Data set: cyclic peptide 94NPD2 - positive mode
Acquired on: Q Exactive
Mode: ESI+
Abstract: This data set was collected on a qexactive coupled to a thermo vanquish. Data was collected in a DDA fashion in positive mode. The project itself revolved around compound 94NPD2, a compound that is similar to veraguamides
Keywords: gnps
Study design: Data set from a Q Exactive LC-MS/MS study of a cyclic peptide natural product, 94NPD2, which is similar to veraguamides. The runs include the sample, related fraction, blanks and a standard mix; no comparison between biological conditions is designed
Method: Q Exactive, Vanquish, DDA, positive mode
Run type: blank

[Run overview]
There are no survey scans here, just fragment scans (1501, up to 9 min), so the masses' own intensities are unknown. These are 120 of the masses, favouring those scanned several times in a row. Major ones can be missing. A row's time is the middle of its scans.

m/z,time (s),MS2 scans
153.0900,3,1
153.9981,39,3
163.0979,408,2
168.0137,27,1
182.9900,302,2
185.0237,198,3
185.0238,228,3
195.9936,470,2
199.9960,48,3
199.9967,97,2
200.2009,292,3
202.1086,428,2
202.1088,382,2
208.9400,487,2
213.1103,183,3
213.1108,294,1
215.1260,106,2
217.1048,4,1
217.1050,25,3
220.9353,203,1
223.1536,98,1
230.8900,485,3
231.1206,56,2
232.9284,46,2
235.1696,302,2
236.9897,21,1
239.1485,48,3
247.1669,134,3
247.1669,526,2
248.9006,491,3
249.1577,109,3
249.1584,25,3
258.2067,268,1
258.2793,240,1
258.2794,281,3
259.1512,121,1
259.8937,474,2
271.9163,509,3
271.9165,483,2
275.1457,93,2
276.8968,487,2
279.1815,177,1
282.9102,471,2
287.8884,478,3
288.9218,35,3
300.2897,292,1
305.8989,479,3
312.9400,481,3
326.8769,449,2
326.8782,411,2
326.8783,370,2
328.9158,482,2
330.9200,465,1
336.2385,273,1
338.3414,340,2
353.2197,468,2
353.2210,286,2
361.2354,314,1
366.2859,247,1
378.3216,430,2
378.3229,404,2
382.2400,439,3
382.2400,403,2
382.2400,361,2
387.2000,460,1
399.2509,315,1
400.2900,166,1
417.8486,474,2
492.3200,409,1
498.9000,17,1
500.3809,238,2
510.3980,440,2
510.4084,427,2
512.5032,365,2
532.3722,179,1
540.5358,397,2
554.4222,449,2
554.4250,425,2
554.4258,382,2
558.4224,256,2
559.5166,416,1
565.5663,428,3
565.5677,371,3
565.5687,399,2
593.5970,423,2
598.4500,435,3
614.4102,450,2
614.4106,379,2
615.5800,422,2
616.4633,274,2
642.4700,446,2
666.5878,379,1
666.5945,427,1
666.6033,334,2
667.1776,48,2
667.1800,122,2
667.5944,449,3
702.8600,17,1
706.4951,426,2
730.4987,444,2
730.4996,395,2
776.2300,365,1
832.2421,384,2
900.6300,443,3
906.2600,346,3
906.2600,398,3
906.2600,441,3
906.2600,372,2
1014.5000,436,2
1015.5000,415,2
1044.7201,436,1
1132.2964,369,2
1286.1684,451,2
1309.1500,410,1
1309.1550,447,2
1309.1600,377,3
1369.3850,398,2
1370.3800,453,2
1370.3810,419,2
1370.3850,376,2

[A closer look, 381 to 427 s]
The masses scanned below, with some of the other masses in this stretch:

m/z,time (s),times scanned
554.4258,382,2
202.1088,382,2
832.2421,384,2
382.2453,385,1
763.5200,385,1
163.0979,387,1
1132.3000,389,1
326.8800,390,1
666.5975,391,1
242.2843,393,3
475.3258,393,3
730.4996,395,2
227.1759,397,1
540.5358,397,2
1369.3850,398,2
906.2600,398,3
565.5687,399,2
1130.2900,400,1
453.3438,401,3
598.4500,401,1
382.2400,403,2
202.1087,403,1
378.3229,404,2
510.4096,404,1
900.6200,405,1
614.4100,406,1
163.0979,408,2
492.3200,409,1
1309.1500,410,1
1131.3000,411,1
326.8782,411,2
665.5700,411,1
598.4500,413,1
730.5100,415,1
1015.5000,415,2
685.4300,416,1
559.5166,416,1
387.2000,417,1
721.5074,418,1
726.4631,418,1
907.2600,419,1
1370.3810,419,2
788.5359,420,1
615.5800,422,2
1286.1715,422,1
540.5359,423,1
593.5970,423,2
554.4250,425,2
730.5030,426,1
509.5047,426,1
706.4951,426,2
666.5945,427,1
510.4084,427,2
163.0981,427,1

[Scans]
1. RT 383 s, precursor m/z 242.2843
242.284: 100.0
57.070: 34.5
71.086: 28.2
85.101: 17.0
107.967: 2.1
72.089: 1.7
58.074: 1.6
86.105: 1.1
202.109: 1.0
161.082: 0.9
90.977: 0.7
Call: Ion formula C16H36N+; adduct and structure open. May be an in-source fragment. Confidence 1.00.
Peaks: 57.070 C4H9+; 71.086 C5H11+; 85.101 C6H13+; 242.284 C16H36N+ (precursor)

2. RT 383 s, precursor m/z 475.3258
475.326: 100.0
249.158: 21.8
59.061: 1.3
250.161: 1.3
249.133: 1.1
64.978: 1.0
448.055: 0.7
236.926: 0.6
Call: Ion formula C24H44N4NaO4+; adduct and structure open. Confidence 0.97. Class: Lactams. This ion alone may not settle the call.
Peaks: 59.061 C2H7N2+; 475.326 C24H44N4NaO4+ (precursor)

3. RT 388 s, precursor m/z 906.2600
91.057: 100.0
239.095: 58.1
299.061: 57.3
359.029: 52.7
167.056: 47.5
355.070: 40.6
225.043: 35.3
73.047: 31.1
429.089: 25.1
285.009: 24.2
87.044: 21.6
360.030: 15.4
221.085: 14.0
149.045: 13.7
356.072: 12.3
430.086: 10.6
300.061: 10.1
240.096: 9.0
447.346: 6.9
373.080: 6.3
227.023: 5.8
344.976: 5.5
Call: Reads as siloxane background ion. Confidence 0.95.

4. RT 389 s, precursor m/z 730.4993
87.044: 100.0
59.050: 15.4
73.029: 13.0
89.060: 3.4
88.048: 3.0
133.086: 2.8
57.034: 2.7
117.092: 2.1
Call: Best ion formula, uncertain: C35H72NO14+. Confidence 0.64.
Peaks: 59.050 C3H7O+; 73.029 C3H5O2+; 87.044 C4H7O2+

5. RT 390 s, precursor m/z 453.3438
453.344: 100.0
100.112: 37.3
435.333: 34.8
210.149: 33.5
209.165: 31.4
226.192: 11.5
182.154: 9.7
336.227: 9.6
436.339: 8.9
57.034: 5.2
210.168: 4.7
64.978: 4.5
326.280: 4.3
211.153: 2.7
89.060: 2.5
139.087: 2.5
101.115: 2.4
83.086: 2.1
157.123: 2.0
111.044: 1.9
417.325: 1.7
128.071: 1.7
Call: Ion formula C24H45N4O4+; adduct and structure open. Confidence 1.00. Class: Lactams.
Peaks: 57.034 C3H5O+; 83.086 C6H11+; 100.112 C6H14N+; 111.044 C6H7O2+; 128.071 C6H10NO2+; 139.087 C7H11N2O+; 157.123 C9H17O2+; 182.154 C11H20NO+; 209.165 C12H21N2O+; 210.149 C12H20NO2+; 226.192 C12H24N3O+; 326.280 C18H36N3O2+; 336.227 C18H30N3O3+; 417.325 C24H41N4O2+; 435.333 C24H43N4O3+; 453.344 C24H45N4O4+ (precursor)

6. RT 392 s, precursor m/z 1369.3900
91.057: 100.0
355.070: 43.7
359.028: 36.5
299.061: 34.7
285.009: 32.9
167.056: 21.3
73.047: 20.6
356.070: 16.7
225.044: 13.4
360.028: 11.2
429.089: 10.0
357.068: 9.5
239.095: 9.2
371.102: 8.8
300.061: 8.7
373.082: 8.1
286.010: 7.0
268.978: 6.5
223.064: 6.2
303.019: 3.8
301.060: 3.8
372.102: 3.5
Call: Reads as siloxane background ion. Confidence 0.95.

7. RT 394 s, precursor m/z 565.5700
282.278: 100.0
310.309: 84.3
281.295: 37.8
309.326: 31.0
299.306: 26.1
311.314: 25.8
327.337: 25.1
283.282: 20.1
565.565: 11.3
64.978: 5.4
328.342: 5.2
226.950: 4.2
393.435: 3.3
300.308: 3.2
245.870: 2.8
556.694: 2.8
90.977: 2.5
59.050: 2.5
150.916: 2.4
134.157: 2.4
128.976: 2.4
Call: [M+H]+ of C36H72N2O2; probably N-[2-(hexadecanoylamino)ethyl]octadecanamide, CCCCCCCCCCCCCCCCCC(=O)NCCNC(=O)CCCCCCCCCCCCCCC or a near isomer. Confidence 0.73. Class: Fatty Acyls.
Peaks: 281.295 C18H37N2+; 282.278 C18H36NO+; 299.306 C18H39N2O+; 309.326 C20H41N2+; 310.309 C20H40NO+; 327.337 C20H43N2O+; 565.565 C36H73N2O2+ (precursor)

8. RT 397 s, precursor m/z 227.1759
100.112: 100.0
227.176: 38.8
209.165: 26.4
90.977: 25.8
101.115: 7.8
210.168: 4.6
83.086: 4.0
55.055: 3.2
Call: Ion C12H23N2O2+, likely [M+H]+ of C12H22N2O2; structure open. Confidence 0.85.
Peaks: 83.086 C6H11+; 100.112 C6H14N+; 209.165 C12H21N2O+; 227.176 C12H23N2O2+ (precursor)
Chance of each structure for C12H22N2O2 [M+H]+: 0.57 1,8-diazacyclotetradecane-2,7-dione, O=C1CCCCC(=O)NCCCCCCN1; 0.43 not listed

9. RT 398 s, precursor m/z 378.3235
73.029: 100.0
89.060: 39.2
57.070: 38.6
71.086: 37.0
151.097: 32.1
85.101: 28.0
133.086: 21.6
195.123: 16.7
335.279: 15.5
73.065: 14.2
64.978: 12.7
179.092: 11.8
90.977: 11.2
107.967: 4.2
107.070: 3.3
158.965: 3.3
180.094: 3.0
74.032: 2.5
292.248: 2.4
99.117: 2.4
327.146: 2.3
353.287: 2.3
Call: Best ion formula, uncertain: C20H44NO5+. The call may need more than this one scan. Confidence 0.50.
Peaks: 57.070 C4H9+; 71.086 C5H11+; 73.029 C3H5O2+; 73.065 C4H9O+; 85.101 C6H13+; 151.097 C6H15O4+; 179.092 C7H15O5+; 195.123 C8H19O5+; 335.279 C18H39O5+

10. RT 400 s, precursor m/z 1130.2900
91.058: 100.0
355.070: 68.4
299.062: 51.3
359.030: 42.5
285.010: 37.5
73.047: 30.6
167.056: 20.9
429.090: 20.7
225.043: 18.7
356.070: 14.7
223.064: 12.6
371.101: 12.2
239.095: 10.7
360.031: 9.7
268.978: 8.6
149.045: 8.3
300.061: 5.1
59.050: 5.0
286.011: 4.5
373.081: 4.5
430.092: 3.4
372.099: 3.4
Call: Reads as siloxane background ion. Confidence 0.95.

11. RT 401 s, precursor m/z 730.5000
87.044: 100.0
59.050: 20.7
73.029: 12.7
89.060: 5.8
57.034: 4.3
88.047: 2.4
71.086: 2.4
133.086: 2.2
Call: Small ions: 89.060 C4H9O2+, 87.044 C4H7O2+, 73.029 C3H5O2+, 59.050 C3H7O+.

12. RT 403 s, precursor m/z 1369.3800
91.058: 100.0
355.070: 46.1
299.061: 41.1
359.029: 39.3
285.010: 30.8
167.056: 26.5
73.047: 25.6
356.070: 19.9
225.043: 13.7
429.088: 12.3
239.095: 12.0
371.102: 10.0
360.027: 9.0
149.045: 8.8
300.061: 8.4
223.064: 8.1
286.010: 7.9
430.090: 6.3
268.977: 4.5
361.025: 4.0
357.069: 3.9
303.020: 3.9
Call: Reads as siloxane background ion. Confidence 0.95.

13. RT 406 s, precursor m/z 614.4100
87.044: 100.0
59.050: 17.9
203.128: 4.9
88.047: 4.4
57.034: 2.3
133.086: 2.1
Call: Best ion formula, uncertain: C29H60NO12+. Confidence 0.52.
Peaks: 59.050 C3H7O+; 87.044 C4H7O2+; 203.128 C10H19O4+

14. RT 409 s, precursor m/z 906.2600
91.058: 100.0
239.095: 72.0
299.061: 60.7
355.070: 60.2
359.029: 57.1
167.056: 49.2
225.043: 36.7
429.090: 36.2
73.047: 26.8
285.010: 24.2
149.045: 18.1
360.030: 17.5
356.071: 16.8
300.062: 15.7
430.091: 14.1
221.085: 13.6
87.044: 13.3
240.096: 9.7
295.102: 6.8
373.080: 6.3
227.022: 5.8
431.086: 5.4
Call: Reads as siloxane background ion. Confidence 0.95.

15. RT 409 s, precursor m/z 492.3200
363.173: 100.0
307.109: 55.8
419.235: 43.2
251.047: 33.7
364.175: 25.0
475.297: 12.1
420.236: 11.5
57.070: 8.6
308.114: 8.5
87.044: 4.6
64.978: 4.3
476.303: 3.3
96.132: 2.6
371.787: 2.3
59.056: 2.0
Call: Best ion formula, uncertain: C28H47NO4P+. A better scan would help confirm this. Confidence 0.55.
Peaks: 57.070 C4H9+; 307.109 C16H20O4P+; 363.173 C20H28O4P+; 419.235 C24H36O4P+; 475.297 C28H44O4P+
Chance of each structure for C28H43O4P [M+NH4]+: 0.34 bis(2,4-ditert-butylphenyl) hydrogen phosphate, CC(C)(C)c1ccc(OP(=O)(O)Oc2ccc(C(C)(C)C)cc2C(C)(C)C)c(C(C)(C)C)c1; 0.66 not listed

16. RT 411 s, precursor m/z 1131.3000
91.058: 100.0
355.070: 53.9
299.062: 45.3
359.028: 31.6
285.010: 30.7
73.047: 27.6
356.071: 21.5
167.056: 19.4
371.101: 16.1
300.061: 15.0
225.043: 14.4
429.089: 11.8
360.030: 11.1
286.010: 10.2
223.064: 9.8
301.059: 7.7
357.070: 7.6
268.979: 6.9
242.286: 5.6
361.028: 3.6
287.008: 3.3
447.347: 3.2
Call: Reads as siloxane background ion. Confidence 0.95.

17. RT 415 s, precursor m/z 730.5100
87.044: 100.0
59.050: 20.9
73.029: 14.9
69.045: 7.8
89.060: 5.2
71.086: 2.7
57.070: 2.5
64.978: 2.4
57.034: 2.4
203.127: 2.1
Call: Small ions: 89.060 C4H9O2+, 87.044 C4H7O2+, 73.029 C3H5O2+, 69.045 C3H5N2+, 59.050 C3H7O+.

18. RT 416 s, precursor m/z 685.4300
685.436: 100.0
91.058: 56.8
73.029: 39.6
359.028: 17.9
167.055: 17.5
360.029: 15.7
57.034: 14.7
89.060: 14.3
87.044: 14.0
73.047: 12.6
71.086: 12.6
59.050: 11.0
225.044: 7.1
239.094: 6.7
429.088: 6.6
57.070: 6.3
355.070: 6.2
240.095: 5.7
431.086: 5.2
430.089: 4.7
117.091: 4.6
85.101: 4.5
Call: Reads as siloxane background ion. A better scan would help confirm this. Confidence 0.73.

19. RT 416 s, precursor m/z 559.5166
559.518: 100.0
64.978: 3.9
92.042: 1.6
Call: Ion formula C34H68N2NaO2+; adduct and structure open. This ion alone may not settle the call.

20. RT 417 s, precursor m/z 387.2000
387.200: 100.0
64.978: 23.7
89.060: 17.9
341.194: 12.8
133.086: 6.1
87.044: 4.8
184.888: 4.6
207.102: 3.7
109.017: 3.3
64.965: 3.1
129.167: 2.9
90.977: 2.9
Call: Ion C17H32NaO8+, likely [M+Na]+ of C17H32O8; structure open. This ion alone may not settle the call. Confidence 0.73.
Peaks: 87.044 C4H7O2+; 89.060 C4H9O2+; 133.086 C6H13O3+; 341.194 C16H30NaO6+; 387.200 C17H32NaO8+ (precursor)

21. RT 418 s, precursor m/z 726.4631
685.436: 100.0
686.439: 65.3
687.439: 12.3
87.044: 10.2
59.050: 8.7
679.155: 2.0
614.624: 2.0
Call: Formula candidates: C35H68NO14+, score 0.12; C42H64NO9+, score 0.09. Small ions: 87.044 C4H7O2+, 59.050 C3H7O+.

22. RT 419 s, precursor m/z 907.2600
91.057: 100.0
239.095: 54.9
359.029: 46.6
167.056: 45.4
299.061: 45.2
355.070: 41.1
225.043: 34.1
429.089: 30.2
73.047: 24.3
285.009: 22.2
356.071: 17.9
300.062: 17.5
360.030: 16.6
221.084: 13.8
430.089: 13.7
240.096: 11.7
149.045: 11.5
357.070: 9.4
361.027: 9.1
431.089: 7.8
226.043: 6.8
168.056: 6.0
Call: Reads as siloxane background ion. Confidence 0.95.

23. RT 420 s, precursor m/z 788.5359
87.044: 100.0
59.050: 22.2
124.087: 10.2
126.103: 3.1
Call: Small ions: 87.044 C4H7O2+, 59.050 C3H7O+.

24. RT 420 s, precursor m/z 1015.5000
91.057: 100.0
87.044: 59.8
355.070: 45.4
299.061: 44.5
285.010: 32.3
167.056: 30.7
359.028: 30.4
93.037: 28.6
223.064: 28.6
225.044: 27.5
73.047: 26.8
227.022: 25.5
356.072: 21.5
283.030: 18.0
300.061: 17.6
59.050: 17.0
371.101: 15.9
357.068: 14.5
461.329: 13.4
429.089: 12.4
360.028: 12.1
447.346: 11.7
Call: Reads as siloxane background ion. Confidence 0.95.

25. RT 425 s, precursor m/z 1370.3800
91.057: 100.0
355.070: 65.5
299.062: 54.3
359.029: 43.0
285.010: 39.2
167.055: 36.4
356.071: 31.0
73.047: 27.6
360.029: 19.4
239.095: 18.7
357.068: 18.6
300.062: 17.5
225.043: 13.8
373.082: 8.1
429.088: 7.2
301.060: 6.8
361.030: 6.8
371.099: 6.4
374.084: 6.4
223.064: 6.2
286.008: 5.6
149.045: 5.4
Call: Reads as siloxane background ion. Confidence 0.95.

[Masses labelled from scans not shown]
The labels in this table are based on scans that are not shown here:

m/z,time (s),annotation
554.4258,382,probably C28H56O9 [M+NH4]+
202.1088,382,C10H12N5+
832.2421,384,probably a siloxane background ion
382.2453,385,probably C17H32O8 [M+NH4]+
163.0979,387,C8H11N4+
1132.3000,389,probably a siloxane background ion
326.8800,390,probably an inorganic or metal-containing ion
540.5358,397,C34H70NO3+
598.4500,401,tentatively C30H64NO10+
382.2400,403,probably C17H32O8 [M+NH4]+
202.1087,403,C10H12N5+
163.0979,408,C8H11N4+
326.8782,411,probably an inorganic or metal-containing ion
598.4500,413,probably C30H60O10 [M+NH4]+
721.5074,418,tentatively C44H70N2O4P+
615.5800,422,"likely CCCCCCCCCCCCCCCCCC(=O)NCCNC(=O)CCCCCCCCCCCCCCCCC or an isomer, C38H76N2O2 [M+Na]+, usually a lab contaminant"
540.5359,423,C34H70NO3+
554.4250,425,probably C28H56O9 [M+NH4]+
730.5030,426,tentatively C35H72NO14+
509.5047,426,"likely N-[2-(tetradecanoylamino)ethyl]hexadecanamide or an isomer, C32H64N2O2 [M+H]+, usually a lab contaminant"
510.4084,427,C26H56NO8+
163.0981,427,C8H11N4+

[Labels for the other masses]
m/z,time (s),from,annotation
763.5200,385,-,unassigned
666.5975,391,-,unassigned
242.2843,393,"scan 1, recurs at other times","C16H36N+ (perhaps background, or a peak's tail)"
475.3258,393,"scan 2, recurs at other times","probably C24H44N4NaO4+ (perhaps background, or a peak's tail)"
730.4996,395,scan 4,tentatively C35H72NO14+
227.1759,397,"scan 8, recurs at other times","probably C12H22N2O2 [M+H]+ (perhaps background, or a peak's tail)"
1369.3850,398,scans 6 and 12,probably a siloxane background ion
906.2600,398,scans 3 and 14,probably a siloxane background ion
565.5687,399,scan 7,"likely N-[2-(hexadecanoylamino)ethyl]octadecanamide or an isomer, C36H72N2O2 [M+H]+, usually a lab contaminant"
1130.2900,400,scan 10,probably a siloxane background ion
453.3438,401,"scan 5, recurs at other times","C24H45N4O4+ (perhaps background, or a peak's tail)"
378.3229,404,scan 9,tentatively C20H44NO5+
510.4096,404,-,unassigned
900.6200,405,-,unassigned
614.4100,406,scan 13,tentatively C29H60NO12+
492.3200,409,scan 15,tentatively C28H47NO4P+
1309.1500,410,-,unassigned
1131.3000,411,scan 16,probably a siloxane background ion
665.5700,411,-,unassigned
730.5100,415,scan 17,unassigned
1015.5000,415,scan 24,probably a siloxane background ion
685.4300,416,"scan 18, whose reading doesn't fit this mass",unassigned
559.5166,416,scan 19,probably C34H68N2NaO2+
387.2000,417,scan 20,probably C17H32O8 [M+Na]+
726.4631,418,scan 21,unassigned
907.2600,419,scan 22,probably a siloxane background ion
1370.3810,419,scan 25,probably a siloxane background ion
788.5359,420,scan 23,unassigned
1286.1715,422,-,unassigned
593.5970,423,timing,"probably [M+H]+ of the molecule that gives 615.5800 (C38H76N2O2), usually a lab contaminant"
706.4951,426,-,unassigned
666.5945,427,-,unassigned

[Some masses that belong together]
- At 422 s, 2 masses probably come from one molecule, likely CCCCCCCCCCCCCCCCCC(=O)NCCNC(=O)CCCCCCCCCCCCCCCCC or an isomer (C38H76N2O2), usually a lab contaminant: 615.5800 [M+Na]+ and 593.5970 [M+H]+.